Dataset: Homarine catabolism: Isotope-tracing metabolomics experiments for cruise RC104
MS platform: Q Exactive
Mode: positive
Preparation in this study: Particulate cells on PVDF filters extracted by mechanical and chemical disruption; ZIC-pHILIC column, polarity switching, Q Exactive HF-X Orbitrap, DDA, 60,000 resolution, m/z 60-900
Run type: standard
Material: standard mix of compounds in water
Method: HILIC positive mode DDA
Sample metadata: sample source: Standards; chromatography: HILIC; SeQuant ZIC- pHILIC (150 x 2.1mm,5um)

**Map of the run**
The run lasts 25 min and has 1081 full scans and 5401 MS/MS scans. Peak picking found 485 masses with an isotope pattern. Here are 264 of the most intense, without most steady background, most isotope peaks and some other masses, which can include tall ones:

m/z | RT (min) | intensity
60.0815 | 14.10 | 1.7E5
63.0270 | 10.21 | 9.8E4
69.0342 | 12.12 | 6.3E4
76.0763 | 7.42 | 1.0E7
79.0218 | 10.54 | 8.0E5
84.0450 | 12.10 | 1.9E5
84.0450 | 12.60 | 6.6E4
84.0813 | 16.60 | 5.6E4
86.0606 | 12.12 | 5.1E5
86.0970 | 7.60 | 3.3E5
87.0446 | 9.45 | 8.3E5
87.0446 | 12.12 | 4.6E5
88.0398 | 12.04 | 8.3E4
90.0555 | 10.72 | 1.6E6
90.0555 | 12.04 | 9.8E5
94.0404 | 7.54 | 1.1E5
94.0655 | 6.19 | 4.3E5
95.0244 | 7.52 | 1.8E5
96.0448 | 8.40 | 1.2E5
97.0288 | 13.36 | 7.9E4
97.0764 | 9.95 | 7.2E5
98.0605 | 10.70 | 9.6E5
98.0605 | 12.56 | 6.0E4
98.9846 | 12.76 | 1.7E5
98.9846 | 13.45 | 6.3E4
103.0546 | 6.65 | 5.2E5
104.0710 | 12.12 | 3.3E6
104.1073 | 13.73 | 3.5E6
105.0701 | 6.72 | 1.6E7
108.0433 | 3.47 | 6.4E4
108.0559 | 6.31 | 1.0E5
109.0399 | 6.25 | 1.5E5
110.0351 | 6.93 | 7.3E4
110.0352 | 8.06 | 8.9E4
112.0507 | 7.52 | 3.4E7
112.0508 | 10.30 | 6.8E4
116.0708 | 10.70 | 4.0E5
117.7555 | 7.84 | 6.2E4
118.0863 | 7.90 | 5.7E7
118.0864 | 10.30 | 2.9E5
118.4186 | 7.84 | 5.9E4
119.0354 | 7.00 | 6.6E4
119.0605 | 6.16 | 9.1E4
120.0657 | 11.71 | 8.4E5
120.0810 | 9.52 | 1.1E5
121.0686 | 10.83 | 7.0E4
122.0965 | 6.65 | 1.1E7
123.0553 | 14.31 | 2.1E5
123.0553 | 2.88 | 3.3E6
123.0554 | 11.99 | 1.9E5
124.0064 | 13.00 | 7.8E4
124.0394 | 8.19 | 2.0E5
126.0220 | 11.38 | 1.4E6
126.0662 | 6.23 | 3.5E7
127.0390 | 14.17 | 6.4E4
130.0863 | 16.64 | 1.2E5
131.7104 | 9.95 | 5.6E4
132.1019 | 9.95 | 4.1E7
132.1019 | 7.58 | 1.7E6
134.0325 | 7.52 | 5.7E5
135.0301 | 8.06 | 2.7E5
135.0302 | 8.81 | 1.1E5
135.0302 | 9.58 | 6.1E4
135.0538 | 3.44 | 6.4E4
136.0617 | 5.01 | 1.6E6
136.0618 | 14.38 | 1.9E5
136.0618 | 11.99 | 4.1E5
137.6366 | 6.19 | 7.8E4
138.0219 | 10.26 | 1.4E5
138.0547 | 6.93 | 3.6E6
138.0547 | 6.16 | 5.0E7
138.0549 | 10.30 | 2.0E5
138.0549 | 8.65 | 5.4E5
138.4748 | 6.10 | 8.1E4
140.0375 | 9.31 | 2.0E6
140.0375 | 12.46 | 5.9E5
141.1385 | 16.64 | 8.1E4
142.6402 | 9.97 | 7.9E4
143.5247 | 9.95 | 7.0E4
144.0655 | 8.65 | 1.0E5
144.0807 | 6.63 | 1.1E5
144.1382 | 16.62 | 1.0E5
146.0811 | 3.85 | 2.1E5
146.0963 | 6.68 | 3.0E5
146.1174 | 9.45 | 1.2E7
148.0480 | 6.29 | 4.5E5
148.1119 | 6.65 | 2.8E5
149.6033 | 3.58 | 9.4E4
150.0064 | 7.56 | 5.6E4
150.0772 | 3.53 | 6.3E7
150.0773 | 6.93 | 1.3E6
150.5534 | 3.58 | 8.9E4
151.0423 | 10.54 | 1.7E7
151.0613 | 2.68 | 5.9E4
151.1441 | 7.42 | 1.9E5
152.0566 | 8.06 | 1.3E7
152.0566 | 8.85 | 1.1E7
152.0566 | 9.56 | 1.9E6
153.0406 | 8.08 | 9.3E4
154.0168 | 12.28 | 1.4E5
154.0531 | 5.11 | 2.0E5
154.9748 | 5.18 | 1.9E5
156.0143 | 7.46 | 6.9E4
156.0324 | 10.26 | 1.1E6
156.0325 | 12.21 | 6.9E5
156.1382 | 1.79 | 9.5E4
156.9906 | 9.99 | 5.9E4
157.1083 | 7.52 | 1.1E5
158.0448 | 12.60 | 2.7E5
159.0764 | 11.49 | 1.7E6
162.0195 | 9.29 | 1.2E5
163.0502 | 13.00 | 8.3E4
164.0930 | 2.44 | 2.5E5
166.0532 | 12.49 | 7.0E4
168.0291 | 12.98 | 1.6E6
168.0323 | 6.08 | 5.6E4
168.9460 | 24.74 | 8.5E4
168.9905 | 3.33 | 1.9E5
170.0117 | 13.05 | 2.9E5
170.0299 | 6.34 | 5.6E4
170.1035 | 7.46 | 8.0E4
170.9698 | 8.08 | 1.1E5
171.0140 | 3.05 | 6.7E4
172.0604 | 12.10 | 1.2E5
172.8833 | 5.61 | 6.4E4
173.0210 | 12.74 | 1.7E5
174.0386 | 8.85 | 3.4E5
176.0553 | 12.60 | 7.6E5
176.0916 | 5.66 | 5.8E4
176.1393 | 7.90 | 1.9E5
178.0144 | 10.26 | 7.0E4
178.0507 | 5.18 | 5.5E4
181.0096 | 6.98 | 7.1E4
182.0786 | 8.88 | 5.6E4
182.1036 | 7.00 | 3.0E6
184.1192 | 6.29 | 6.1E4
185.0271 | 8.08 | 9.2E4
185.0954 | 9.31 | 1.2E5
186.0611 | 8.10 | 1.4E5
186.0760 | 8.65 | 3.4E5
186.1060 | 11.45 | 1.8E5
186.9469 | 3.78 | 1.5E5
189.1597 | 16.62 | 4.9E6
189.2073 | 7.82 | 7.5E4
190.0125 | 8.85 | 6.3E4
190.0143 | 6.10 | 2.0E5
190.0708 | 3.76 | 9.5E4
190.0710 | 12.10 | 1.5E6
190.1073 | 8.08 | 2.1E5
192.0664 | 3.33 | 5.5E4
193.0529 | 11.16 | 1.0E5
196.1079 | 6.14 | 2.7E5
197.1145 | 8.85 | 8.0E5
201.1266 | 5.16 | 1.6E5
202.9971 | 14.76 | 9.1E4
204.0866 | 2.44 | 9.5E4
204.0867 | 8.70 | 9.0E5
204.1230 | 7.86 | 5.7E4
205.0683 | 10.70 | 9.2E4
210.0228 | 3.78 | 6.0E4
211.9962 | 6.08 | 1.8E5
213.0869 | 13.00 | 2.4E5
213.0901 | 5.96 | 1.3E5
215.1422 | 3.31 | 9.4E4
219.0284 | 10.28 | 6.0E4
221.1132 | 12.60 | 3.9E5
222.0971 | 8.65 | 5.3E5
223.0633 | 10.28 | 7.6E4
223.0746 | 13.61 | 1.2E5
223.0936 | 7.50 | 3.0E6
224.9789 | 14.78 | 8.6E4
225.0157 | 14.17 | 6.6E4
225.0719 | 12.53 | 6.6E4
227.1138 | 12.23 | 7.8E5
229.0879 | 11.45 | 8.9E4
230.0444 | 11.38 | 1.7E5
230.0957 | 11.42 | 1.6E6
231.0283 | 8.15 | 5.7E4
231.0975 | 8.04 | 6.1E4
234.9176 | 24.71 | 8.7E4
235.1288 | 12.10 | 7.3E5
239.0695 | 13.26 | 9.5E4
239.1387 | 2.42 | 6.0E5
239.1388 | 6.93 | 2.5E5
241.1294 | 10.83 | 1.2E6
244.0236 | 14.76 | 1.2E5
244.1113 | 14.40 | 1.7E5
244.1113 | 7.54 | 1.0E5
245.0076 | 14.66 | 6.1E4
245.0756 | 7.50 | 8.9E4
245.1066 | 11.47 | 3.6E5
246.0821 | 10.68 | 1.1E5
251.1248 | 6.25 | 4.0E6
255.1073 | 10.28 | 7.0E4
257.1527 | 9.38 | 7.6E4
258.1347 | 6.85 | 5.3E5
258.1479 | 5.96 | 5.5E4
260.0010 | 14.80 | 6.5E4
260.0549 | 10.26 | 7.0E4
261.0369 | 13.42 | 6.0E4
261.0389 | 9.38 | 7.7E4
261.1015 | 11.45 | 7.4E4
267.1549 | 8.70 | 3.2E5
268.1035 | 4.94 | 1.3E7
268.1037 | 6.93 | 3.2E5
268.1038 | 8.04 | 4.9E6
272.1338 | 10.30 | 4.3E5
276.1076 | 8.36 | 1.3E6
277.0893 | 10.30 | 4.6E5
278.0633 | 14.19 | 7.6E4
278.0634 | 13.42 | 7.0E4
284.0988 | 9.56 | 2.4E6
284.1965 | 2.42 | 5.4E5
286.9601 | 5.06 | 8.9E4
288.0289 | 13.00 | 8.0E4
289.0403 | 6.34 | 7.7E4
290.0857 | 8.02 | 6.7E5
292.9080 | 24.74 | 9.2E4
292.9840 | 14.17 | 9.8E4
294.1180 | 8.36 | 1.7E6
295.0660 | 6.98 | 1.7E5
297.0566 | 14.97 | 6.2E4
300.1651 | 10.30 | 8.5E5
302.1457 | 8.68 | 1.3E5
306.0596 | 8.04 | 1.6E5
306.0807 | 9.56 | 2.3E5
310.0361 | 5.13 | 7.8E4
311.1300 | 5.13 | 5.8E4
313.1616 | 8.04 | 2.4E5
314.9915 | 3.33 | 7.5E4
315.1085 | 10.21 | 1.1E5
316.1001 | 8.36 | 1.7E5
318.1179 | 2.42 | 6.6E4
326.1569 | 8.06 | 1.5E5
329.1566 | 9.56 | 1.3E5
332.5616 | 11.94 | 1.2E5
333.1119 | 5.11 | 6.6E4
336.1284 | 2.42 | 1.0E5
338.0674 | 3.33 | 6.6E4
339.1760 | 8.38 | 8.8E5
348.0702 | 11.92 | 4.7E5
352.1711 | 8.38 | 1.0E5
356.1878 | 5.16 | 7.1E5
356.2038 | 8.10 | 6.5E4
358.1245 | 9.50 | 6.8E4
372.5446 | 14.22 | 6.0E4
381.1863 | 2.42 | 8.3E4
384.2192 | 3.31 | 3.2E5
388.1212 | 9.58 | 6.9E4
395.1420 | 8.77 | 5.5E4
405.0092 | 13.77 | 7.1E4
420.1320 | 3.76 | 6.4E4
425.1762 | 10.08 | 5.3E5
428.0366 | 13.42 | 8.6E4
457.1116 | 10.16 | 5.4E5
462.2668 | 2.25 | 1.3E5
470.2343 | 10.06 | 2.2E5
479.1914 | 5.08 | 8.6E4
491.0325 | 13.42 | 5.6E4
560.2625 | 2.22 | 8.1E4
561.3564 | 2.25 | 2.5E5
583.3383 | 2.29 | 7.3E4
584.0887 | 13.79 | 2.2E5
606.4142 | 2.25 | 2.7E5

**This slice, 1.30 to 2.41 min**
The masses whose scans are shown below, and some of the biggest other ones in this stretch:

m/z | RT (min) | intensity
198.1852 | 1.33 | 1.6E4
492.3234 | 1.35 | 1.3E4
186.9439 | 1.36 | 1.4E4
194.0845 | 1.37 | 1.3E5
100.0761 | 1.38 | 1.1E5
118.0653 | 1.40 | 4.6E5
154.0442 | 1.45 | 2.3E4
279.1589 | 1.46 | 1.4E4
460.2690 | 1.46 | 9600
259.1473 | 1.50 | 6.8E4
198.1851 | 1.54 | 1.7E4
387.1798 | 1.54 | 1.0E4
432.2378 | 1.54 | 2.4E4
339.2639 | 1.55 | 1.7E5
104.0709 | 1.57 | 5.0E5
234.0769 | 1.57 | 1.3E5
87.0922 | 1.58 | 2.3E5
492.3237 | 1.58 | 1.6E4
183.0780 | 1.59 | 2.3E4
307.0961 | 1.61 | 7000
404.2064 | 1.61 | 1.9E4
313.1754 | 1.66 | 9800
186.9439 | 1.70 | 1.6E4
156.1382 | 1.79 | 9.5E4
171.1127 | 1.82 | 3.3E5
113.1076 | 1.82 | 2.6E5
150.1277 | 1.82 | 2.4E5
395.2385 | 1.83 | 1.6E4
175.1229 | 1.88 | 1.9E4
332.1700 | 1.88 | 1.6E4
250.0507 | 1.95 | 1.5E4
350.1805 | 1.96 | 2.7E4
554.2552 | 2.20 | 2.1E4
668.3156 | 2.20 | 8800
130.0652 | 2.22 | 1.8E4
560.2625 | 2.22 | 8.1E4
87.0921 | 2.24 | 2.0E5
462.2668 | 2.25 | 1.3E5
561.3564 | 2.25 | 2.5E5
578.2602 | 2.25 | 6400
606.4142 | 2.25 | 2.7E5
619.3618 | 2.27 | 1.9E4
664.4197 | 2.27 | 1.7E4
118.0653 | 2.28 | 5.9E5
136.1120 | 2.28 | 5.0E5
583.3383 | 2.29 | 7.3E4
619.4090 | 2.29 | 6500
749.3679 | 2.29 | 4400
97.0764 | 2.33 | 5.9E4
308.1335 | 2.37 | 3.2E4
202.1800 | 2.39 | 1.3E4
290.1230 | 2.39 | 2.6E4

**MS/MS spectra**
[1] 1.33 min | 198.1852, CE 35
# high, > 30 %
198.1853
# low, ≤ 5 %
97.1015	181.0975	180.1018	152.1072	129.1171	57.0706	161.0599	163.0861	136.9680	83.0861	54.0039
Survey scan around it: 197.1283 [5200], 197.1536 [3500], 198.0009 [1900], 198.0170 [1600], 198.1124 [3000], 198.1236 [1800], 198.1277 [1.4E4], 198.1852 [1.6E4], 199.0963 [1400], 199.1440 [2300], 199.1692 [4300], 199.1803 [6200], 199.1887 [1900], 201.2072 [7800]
Best ion formula, uncertain: C12H24NO+. The spectrum may be mixed.

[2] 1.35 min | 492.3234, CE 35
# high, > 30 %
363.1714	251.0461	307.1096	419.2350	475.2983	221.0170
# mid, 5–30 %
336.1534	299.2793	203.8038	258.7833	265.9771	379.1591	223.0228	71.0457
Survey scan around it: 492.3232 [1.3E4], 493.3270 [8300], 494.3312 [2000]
Best ion formula, uncertain: C28H47NO4P+. A better scan would help confirm this.

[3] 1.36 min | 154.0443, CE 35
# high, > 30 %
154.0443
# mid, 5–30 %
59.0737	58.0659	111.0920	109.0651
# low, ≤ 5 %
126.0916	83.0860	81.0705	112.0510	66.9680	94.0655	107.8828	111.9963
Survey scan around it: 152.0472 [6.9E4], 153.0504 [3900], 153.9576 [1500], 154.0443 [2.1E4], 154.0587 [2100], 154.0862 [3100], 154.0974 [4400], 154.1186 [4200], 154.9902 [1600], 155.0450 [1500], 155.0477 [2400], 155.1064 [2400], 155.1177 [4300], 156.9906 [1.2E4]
By mass alone: 109.0651 C7H9O+, 94.0655 C6H8N+, 81.0705 C6H9+.

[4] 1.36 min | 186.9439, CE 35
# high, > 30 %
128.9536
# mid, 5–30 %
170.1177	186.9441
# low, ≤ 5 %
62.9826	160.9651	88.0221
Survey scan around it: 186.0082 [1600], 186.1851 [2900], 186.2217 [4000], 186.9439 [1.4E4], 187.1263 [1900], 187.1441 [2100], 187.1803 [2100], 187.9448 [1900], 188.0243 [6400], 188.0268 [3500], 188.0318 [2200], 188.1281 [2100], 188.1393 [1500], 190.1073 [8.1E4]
Likely inorganic or metal-containing ion.

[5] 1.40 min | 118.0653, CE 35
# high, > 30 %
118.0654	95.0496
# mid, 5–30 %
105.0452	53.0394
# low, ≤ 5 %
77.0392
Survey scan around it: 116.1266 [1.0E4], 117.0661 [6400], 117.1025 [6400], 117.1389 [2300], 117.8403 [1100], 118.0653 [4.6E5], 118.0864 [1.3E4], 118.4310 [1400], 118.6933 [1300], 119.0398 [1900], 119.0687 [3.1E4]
Best ion formula, uncertain: C8H8N+.

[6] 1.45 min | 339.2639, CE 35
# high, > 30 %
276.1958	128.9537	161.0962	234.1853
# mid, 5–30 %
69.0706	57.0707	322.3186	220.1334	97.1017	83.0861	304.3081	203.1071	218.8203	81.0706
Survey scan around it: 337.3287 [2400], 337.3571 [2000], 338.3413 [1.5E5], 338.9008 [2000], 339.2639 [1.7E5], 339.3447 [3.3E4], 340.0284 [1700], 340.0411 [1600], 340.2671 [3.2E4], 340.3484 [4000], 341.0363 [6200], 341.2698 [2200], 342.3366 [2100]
By mass alone: 97.1017 C7H13+, 83.0861 C6H11+.

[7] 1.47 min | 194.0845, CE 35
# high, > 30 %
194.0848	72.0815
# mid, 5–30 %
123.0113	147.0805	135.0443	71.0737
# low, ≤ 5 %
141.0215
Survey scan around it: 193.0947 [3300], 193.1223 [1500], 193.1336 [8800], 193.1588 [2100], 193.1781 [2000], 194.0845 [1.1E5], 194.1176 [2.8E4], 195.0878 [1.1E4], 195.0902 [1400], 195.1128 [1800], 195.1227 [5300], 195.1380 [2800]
Best ion formula, uncertain: C7H16NO3S+.
Assigned peaks:
- m/z 72.0815 C4H10N+ loss of C3H6O3S
- m/z 123.0113 C3H7O3S+ loss of C4H9N
- m/z 194.0848 C7H16NO3S+ (precursor)

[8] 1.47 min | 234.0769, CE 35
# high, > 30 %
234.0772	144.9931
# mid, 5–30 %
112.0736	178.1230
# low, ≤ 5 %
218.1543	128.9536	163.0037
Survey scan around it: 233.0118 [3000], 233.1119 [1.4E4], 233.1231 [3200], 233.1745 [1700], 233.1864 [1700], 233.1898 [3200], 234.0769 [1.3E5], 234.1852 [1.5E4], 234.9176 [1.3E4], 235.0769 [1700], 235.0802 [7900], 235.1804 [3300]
Tentatively C[N+](C)(CCO)CCCS(=O)(=O)[O-] (C7H17NO4S, [M+Na]+). Likely class: Organic sulfonic acids and derivatives.
Assigned peaks:
- m/z 112.0736 C4H11NNaO+ loss of C3H6O3S
- m/z 144.9931 C3H6NaO3S+ loss of C4H11NO
- m/z 163.0037 C3H8NaO4S+ loss of C4H9N
- m/z 234.0772 C7H17NNaO4S+ (precursor)
Candidates for C7H17NO4S [M+Na]+, with the chance of each:
- C[N+](C)(CCO)CCCS(=O)(=O)[O-] 54%
- not listed 46%

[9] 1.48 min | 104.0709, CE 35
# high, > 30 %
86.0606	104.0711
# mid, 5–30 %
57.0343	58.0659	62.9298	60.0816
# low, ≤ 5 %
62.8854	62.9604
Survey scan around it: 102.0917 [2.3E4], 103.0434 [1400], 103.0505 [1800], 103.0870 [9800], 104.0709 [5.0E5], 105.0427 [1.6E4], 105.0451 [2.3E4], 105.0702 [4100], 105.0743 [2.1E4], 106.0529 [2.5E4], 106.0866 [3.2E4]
Likely 3-aminoisobutanoic acid, CC(CN)C(=O)O (C4H9NO2, [M+H]+).
Assigned peaks:
- m/z 57.0343 C3H5O+ loss of CH5NO
- m/z 58.0659 C3H8N+ loss of CH2O2
- m/z 60.0816 C3H10N+ loss of CO2
- m/z 86.0606 C4H8NO+ loss of H2O
- m/z 104.0711 C4H10NO2+ (precursor)
Candidates for C4H9NO2 [M+H]+, with the chance of each:
- 3-aminoisobutanoic acid, CC(CN)C(=O)O 79%
- not listed 21%

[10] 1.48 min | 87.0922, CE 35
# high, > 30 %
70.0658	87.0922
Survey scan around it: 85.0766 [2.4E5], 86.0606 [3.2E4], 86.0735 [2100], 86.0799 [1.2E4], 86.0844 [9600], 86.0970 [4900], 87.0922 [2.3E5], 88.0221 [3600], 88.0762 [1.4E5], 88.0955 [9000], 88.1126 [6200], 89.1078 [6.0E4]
Ion C4H11N2+, likely [M+H]+ of C4H10N2; structure open.
Assigned peaks:
- m/z 70.0658 C4H8N+ loss of NH3
- m/z 87.0922 C4H11N2+ (precursor)
Candidates for C4H10N2 [M+H]+, with the chance of each:
- 2-methylprop-1-ene-1,1-diamine, CC(C)=C(N)N 11%
- 1-imino-2-methylpropan-2-amine, CC(C)(N)C=N 4%
- but-3-ene-1,1-diamine, C=CCC(N)N 4%
- 2-(methylideneamino)propan-2-amine, C=NC(C)(C)N 4%
- pyrrolidin-3-amine, NC1CCNC1 3%
- not listed 74%

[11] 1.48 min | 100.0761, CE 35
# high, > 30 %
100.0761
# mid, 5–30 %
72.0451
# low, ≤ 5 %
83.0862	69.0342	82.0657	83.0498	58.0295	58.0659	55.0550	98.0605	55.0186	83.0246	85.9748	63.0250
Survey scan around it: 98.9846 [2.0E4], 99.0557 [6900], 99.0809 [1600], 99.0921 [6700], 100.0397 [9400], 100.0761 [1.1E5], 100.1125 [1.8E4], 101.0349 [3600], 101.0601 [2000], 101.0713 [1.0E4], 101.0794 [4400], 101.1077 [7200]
Ion C5H10NO+, likely [M+H]+ of C5H9NO; structure open.
Assigned peaks:
- m/z 55.0186 C3H3O+ loss of C2H7N
- m/z 55.0550 C4H7+ loss of CH3NO
- m/z 58.0295 C2H4NO+ loss of C3H6
- m/z 58.0659 C3H8N+ loss of C2H2O
- m/z 69.0342 C4H5O+ loss of CH5N
- m/z 72.0451 C3H6NO+ loss of C2H4
- m/z 82.0657 C5H8N+ loss of H2O
- m/z 83.0498 C5H7O+ loss of NH3
- m/z 100.0761 C5H10NO+ (precursor)
Candidates for C5H9NO [M+H]+, with the chance of each:
- Butyl isocyanate, CCCCN=C=O 16%
- 4-ethylazetidin-2-one, CCC1CC(=O)N1 7%
- not listed 77%

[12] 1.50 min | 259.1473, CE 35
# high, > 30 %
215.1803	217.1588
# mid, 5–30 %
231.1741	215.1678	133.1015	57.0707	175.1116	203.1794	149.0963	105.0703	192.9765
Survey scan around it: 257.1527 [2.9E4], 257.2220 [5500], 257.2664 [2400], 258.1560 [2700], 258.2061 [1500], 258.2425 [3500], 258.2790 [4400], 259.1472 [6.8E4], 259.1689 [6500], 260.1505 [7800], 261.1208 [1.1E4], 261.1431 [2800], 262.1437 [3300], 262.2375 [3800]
By mass alone: 133.1015 C10H13+, 105.0703 C8H9+.

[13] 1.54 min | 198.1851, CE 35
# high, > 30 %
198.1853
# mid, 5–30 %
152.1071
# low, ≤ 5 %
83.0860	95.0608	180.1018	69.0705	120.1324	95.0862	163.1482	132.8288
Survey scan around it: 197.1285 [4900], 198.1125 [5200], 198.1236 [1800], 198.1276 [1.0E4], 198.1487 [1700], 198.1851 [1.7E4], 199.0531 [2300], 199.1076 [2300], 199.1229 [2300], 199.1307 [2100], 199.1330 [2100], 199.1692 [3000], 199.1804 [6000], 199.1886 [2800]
Best ion formula, uncertain: C12H24NO+. The spectrum may be mixed.

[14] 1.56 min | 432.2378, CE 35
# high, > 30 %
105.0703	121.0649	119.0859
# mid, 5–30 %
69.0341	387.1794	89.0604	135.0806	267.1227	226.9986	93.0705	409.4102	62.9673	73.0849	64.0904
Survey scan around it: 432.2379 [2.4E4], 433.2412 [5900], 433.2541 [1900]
Best ion formula, uncertain: C24H34NO6+.
Assigned peaks:
- m/z 69.0341 C4H5O+
- m/z 93.0705 C7H9+
- m/z 105.0703 C8H9+
- m/z 119.0859 C9H11+
- m/z 121.0649 C8H9O+
- m/z 135.0806 C9H11O+
- m/z 267.1227 C14H19O5+ loss of C10H15NO

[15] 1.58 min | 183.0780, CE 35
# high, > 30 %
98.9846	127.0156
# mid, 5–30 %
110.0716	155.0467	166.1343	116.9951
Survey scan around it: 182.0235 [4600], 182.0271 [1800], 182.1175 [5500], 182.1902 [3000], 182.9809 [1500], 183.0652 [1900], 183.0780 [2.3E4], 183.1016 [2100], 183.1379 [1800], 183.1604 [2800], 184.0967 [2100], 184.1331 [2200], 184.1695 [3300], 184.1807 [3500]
Tentatively Triethyl phosphate, CCOP(=O)(OCC)OCC (C6H15O4P, [M+H]+). This spectrum alone may not be enough to confirm it.
Assigned peaks:
- m/z 98.9846 H4O4P+ loss of C6H12
- m/z 127.0156 C2H8O4P+ loss of C4H8
- m/z 155.0467 C4H12O4P+ loss of C2H4
Candidates for C6H15O4P [M+H]+, with the chance of each:
- Triethyl phosphate, CCOP(=O)(OCC)OCC 69%
- not listed 31%

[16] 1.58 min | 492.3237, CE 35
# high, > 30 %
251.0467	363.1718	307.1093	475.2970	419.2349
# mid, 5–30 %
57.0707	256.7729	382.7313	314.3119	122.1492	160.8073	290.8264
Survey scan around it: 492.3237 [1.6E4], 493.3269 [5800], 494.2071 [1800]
Tentatively bis(2,4-ditert-butylphenyl) hydrogen phosphate, CC(C)(C)c1ccc(OP(=O)(O)Oc2ccc(C(C)(C)C)cc2C(C)(C)C)c(C(C)(C)C)c1 or a related isomer (C28H43O4P, [M+NH4]+). Likely class: Organic phosphoric acids and derivatives.
Assigned peaks:
- m/z 57.0707 C4H9+
- m/z 251.0467 C12H12O4P+
- m/z 307.1093 C16H20O4P+ loss of C12H27N
- m/z 363.1718 C20H28O4P+ loss of C8H19N
- m/z 419.2349 C24H36O4P+ loss of C4H11N
- m/z 475.2970 C28H44O4P+ loss of NH3
Candidates for C28H43O4P [M+NH4]+, with the chance of each:
- bis(2,4-ditert-butylphenyl) hydrogen phosphate, CC(C)(C)c1ccc(OP(=O)(O)Oc2ccc(C(C)(C)C)cc2C(C)(C)C)c(C(C)(C)C)c1 36%
- bis(2,6-ditert-butylphenyl) hydrogen phosphate, CC(C)(C)c1cccc(C(C)(C)C)c1OP(=O)(O)Oc1c(C(C)(C)C)cccc1C(C)(C)C 4%
- bis(3,5-ditert-butylphenyl) hydrogen phosphate, CC(C)(C)c1cc(OP(=O)(O)Oc2cc(C(C)(C)C)cc(C(C)(C)C)c2)cc(C(C)(C)C)c1 3%
- not listed 57%

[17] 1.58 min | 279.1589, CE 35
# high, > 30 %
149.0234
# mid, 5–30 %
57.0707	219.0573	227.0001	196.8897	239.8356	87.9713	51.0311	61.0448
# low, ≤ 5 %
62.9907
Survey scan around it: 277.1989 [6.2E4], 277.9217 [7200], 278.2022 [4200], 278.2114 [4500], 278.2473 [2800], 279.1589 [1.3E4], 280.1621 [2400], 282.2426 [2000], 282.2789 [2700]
Tentatively Dibutyl phthalate, CCCCOC(=O)c1ccccc1C(=O)OCCCC or a related isomer (C16H22O4, [M+H]+). Likely class: Benzene and substituted derivatives.
Assigned peaks:
- m/z 57.0707 C4H9+
- m/z 149.0234 C8H5O3+ loss of C8H18O

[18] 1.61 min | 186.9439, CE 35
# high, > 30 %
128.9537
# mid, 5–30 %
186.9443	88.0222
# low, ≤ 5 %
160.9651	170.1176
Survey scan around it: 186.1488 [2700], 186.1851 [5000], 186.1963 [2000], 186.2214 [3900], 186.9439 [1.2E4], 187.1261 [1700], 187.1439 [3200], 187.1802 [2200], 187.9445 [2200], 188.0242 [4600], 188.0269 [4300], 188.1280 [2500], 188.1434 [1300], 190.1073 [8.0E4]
Likely inorganic or metal-containing ion.

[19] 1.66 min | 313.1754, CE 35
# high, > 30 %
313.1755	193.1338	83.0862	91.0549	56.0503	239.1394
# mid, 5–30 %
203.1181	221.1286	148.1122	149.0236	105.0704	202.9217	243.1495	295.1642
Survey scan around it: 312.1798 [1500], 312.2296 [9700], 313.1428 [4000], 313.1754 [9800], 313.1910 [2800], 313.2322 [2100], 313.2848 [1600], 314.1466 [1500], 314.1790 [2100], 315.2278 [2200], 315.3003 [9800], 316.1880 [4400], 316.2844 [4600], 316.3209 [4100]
By mass alone: 148.1122 C10H14N+, 105.0704 C8H9+, 91.0549 C7H7+. The spectrum may be mixed.

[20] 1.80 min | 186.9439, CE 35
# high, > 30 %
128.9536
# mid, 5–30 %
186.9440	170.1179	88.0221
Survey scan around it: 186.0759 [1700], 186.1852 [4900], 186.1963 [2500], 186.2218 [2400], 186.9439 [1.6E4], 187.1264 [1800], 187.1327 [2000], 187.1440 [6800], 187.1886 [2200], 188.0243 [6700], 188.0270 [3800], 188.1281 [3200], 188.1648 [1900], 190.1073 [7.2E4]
Likely inorganic or metal-containing ion.

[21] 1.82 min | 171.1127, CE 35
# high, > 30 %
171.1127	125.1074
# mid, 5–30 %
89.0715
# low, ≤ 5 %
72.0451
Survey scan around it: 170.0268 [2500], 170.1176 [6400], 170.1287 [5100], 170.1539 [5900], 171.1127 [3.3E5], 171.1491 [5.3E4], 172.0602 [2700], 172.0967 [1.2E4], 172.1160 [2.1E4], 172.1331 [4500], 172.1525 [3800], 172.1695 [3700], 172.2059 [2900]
Composition C8H15N2O2+; not identified further. Likely class: Carboxylic acids and derivatives.
Assigned peaks:
- m/z 72.0451 C3H6NO+ loss of C5H9NO
- m/z 89.0715 C3H9N2O+ loss of C5H6O
- m/z 125.1074 C7H13N2+ loss of CH2O2
- m/z 171.1127 C8H15N2O2+ (precursor)

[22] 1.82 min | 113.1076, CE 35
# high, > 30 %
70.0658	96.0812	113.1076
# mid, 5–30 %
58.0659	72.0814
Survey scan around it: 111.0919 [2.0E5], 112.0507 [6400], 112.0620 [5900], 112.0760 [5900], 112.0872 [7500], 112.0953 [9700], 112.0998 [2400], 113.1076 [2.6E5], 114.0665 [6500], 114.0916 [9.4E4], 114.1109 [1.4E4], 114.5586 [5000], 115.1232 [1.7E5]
Ion C6H13N2+, likely [M+H]+ of C6H12N2; structure open.
Assigned peaks:
- m/z 58.0659 C3H8N+ loss of C3H5N
- m/z 70.0658 C4H8N+ loss of C2H5N
- m/z 72.0814 C4H10N+ loss of C2H3N
- m/z 96.0812 C6H10N+ loss of NH3
- m/z 113.1076 C6H13N2+ (precursor)

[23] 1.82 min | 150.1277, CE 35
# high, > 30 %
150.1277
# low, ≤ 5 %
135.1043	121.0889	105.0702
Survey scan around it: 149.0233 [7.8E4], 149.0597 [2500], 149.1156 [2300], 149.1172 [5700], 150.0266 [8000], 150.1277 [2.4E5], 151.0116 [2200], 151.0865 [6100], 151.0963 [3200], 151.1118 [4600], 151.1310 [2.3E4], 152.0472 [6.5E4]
Composition C10H16N+; not identified further.
Assigned peaks:
- m/z 105.0702 C8H9+ loss of C2H7N
- m/z 121.0889 C8H11N+•
- m/z 135.1043 C9H13N+•
- m/z 150.1277 C10H16N+ (precursor)

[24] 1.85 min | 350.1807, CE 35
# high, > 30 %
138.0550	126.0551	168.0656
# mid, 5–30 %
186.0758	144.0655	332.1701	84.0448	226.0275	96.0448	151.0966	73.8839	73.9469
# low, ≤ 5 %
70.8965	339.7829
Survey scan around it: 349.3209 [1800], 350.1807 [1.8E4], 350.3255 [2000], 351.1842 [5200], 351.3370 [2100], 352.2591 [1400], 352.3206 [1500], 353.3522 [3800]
Ion C15H28NO8+, likely [M+H]+ of C15H27NO8; structure open. Likely class: Organooxygen compounds.
Assigned peaks:
- m/z 84.0448 C4H6NO+
- m/z 96.0448 C5H6NO+
- m/z 126.0551 C6H8NO2+
- m/z 138.0550 C7H8NO2+
- m/z 144.0655 C6H10NO3+
- m/z 151.0966 C6H15O4+ loss of C9H13NO4
- m/z 168.0656 C8H10NO3+
- m/z 186.0758 C8H12NO4+ loss of C7H16O4

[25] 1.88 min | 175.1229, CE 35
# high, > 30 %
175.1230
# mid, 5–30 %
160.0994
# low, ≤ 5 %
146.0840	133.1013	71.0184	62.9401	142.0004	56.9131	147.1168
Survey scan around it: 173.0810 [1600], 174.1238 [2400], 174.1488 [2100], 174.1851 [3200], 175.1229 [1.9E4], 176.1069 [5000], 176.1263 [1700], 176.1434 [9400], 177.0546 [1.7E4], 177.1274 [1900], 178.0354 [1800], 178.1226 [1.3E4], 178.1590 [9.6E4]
Best ion formula, uncertain: C11H15N2+.
Assigned peaks:
- m/z 133.1013 C10H13+ loss of CH2N2
- m/z 146.0840 C9H10N2+•
- m/z 160.0994 C10H12N2+•
- m/z 175.1230 C11H15N2+ (precursor)

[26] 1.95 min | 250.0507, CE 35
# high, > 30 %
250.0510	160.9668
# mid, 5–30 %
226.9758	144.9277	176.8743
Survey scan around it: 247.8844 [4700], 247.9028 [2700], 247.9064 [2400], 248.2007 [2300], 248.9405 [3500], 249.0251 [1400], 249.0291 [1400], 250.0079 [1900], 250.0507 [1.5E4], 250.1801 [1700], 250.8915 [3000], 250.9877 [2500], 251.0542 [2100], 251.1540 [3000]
Likely inorganic or metal-containing ion.

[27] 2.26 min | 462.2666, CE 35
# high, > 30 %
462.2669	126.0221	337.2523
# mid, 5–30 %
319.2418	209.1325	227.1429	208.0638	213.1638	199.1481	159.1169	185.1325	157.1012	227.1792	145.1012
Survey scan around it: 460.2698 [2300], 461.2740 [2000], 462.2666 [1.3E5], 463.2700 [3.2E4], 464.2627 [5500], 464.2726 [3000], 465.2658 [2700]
Best ion formula, uncertain: C26H40NO4S+.
Assigned peaks:
- m/z 126.0221 C2H8NO3S+
- m/z 145.1012 C11H13+
- m/z 157.1012 C12H13+
- m/z 159.1169 C12H15+
- m/z 185.1325 C14H17+
- m/z 199.1481 C15H19+
- m/z 208.0638 C7H14NO4S+
- m/z 209.1325 C16H17+
- m/z 213.1638 C16H21+
- m/z 227.1429 C16H19O+
- m/z 227.1792 C17H23+
- m/z 319.2418 C24H31+
- m/z 462.2669 C26H40NO4S+ (precursor)

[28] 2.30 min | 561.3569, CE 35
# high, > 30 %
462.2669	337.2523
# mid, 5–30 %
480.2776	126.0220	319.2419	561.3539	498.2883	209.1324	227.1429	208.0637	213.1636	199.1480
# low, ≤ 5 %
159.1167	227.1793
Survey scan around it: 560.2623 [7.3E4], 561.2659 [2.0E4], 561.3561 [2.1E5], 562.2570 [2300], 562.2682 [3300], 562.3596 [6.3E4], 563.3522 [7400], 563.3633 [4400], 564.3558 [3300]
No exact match. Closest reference: a known compound, CC(CCC(=O)O)C1CCC2C3C(O)CC4CC(NCCS(=O)(=O)O)CCC4(C)C3CC(O)C12C ([M+NH4]+ 533.3255), shifted by +28.0313 (+C2H4). So [M+NH4]+ of C28H49NO7S. The scaffold is a hypothesis.
Assigned peaks:
- m/z 126.0220 C2H8NO3S+
- m/z 159.1167 C12H15+
- m/z 199.1480 C15H19+
- m/z 213.1636 C16H21+
- m/z 227.1429 C16H19O+
- m/z 227.1793 C17H23+
- m/z 319.2419 C16H35N2O2S+
- m/z 337.2523 C16H37N2O3S+
- m/z 480.2776 C26H42NO5S+
- m/z 498.2883 C26H44NO6S+
- m/z 561.3539 C28H53N2O7S+ (precursor)

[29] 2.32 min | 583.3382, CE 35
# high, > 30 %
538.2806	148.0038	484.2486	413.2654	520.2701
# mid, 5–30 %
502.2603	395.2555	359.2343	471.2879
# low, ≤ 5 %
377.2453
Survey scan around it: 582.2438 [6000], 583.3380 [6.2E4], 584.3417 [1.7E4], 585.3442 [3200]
Best ion formula, uncertain: C28H52N2NaO7S+. Another ion of the same compound would help confirm this.
Assigned peaks:
- m/z 359.2343 C16H36N2NaO3S+
- m/z 395.2555 C21H35N2O5+
- m/z 413.2654 C21H37N2O6+ loss of C7H15NaOS
- m/z 471.2879 C22H44N2NaO5S+ loss of C6H8O2
- m/z 538.2806 C26H45NNaO7S+ loss of C2H7N

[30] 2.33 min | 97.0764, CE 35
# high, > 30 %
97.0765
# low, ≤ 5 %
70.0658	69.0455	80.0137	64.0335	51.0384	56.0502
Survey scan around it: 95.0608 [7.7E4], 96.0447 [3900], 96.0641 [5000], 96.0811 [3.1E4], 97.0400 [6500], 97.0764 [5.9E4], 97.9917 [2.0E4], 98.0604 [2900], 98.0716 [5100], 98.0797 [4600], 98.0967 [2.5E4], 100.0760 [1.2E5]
Composition C5H9N2+; not identified further.
Assigned peaks:
- m/z 56.0502 C3H6N+ loss of C2H3N
- m/z 69.0455 C3H5N2+ loss of C2H4
- m/z 70.0658 C4H8N+ loss of HCN
- m/z 97.0765 C5H9N2+ (precursor)

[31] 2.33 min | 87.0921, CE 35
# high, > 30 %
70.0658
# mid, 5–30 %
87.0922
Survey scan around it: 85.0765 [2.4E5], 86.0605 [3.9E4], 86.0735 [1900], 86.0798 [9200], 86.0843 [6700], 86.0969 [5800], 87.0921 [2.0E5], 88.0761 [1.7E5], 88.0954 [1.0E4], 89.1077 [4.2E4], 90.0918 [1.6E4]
Ion C4H11N2+, likely [M+H]+ of C4H10N2; structure open.
Assigned peaks:
- m/z 70.0658 C4H8N+ loss of NH3
- m/z 87.0922 C4H11N2+ (precursor)

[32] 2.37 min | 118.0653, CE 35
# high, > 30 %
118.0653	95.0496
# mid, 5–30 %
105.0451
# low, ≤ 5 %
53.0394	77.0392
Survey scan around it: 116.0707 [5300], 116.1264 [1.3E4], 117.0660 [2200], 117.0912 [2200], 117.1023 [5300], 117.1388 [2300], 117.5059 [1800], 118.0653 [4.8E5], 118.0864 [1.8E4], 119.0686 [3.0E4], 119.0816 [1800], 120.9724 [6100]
Best ion formula, uncertain: C8H8N+.

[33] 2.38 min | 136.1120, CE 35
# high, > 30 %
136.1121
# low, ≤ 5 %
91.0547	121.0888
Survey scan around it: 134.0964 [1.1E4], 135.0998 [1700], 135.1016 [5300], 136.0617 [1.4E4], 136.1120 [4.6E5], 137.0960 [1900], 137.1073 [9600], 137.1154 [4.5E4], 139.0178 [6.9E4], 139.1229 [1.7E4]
Composition C9H14N+; not identified further. A better scan would help confirm this.
Assigned peaks:
- m/z 91.0547 C7H7+ loss of C2H7N
- m/z 121.0888 C8H11N+•
- m/z 136.1121 C9H14N+ (precursor)

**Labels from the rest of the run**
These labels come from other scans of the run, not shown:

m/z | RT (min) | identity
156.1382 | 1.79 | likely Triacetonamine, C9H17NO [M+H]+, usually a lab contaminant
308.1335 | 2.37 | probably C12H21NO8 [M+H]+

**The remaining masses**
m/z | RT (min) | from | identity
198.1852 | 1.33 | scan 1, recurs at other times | tentatively C12H24NO+ (the spectrum may be mixed) (perhaps background, or a peak's tail)
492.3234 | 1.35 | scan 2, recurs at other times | tentatively C28H47NO4P+ (perhaps background, or a peak's tail)
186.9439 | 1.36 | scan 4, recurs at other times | probably an inorganic or metal-containing ion (perhaps background, or a peak's tail)
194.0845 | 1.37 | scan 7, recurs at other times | tentatively C7H16NO3S+ (perhaps background, or a peak's tail)
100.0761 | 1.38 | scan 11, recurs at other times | probably C5H9NO [M+H]+ (perhaps background, or a peak's tail)
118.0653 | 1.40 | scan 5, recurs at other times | tentatively C8H8N+ (perhaps background, or a peak's tail)
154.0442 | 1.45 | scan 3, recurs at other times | unlabelled (perhaps background, or a peak's tail)
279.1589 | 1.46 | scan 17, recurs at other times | tentatively Dibutyl phthalate or an isomer, C16H22O4 [M+H]+, usually a lab contaminant (perhaps background, or a peak's tail)
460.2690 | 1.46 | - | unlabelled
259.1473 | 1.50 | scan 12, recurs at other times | unlabelled (perhaps background, or a peak's tail)
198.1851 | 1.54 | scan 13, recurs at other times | tentatively C12H24NO+ (the spectrum may be mixed) (perhaps background, or a peak's tail)
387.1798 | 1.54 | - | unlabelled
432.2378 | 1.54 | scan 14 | tentatively C24H34NO6+
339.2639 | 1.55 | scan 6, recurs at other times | unlabelled (perhaps background, or a peak's tail)
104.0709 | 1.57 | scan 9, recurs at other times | likely 3-aminoisobutanoic acid, C4H9NO2 [M+H]+ (perhaps background, or a peak's tail)
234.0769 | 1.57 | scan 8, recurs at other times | tentatively C[N+](C)(CCO)CCCS(=O)(=O)[O-], C7H17NO4S [M+Na]+, usually a lab contaminant (perhaps background, or a peak's tail)
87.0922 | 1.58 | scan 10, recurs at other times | probably C4H10N2 [M+H]+ (perhaps background, or a peak's tail)
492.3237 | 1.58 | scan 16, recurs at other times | tentatively bis(2,4-ditert-butylphenyl) hydrogen phosphate or an isomer, C28H43O4P [M+NH4]+, usually a lab contaminant (perhaps background, or a peak's tail)
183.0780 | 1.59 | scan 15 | tentatively Triethyl phosphate, C6H15O4P [M+H]+, usually a lab contaminant
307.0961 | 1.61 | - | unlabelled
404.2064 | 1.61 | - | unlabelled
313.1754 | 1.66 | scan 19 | unlabelled
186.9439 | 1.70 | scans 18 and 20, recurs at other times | probably an inorganic or metal-containing ion (perhaps background, or a peak's tail)
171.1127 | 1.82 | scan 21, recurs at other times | C8H15N2O2+ (perhaps background, or a peak's tail)
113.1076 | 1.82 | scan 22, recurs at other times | probably C6H12N2 [M+H]+ (perhaps background, or a peak's tail)
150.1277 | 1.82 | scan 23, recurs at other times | C10H16N+ (perhaps background, or a peak's tail)
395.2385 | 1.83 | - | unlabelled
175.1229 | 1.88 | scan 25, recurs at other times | tentatively C11H15N2+ (perhaps background, or a peak's tail)
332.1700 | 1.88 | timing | probably [M+H-H2O]+ of the molecule that gives 350.1805 (C15H27NO8)
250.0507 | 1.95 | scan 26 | probably an inorganic or metal-containing ion
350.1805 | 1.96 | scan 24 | probably C15H27NO8 [M+H]+
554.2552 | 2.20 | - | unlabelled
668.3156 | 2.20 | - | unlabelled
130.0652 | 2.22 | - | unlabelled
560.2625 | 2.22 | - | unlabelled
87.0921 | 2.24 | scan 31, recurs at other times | probably C4H10N2 [M+H]+ (perhaps background, or a peak's tail)
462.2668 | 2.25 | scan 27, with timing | C26H40NO4S+, probably an in-source fragment of the molecule that gives 561.3564 (C28H49NO7S)
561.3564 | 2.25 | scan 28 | probably C28H49NO7S [M+NH4]+
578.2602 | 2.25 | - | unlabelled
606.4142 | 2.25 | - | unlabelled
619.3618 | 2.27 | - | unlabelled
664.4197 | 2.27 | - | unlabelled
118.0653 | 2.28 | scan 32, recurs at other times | tentatively C8H8N+ (perhaps background, or a peak's tail)
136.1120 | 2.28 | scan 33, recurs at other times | probably C9H14N+ (perhaps background, or a peak's tail)
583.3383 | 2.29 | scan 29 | tentatively C28H52N2NaO7S+
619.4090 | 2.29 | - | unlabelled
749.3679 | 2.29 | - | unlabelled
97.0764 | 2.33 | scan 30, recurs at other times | C5H9N2+ (perhaps background, or a peak's tail)
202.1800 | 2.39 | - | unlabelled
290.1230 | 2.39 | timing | probably [M+H-H2O]+ of the molecule that gives 308.1335 (C12H21NO8)

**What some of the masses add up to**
- At 1.96 min, 2 masses probably come from one molecule, C15H27NO8: 350.1805 [M+H]+ and 332.1700 [M+H-H2O]+.
- At 2.25 min, 2 masses probably come from one molecule, C28H49NO7S: 561.3564 [M+NH4]+ and 462.2668 fragment.
- At 2.37 min, 2 masses probably come from one molecule, C12H21NO8: 308.1335 [M+H]+ and 290.1230 [M+H-H2O]+.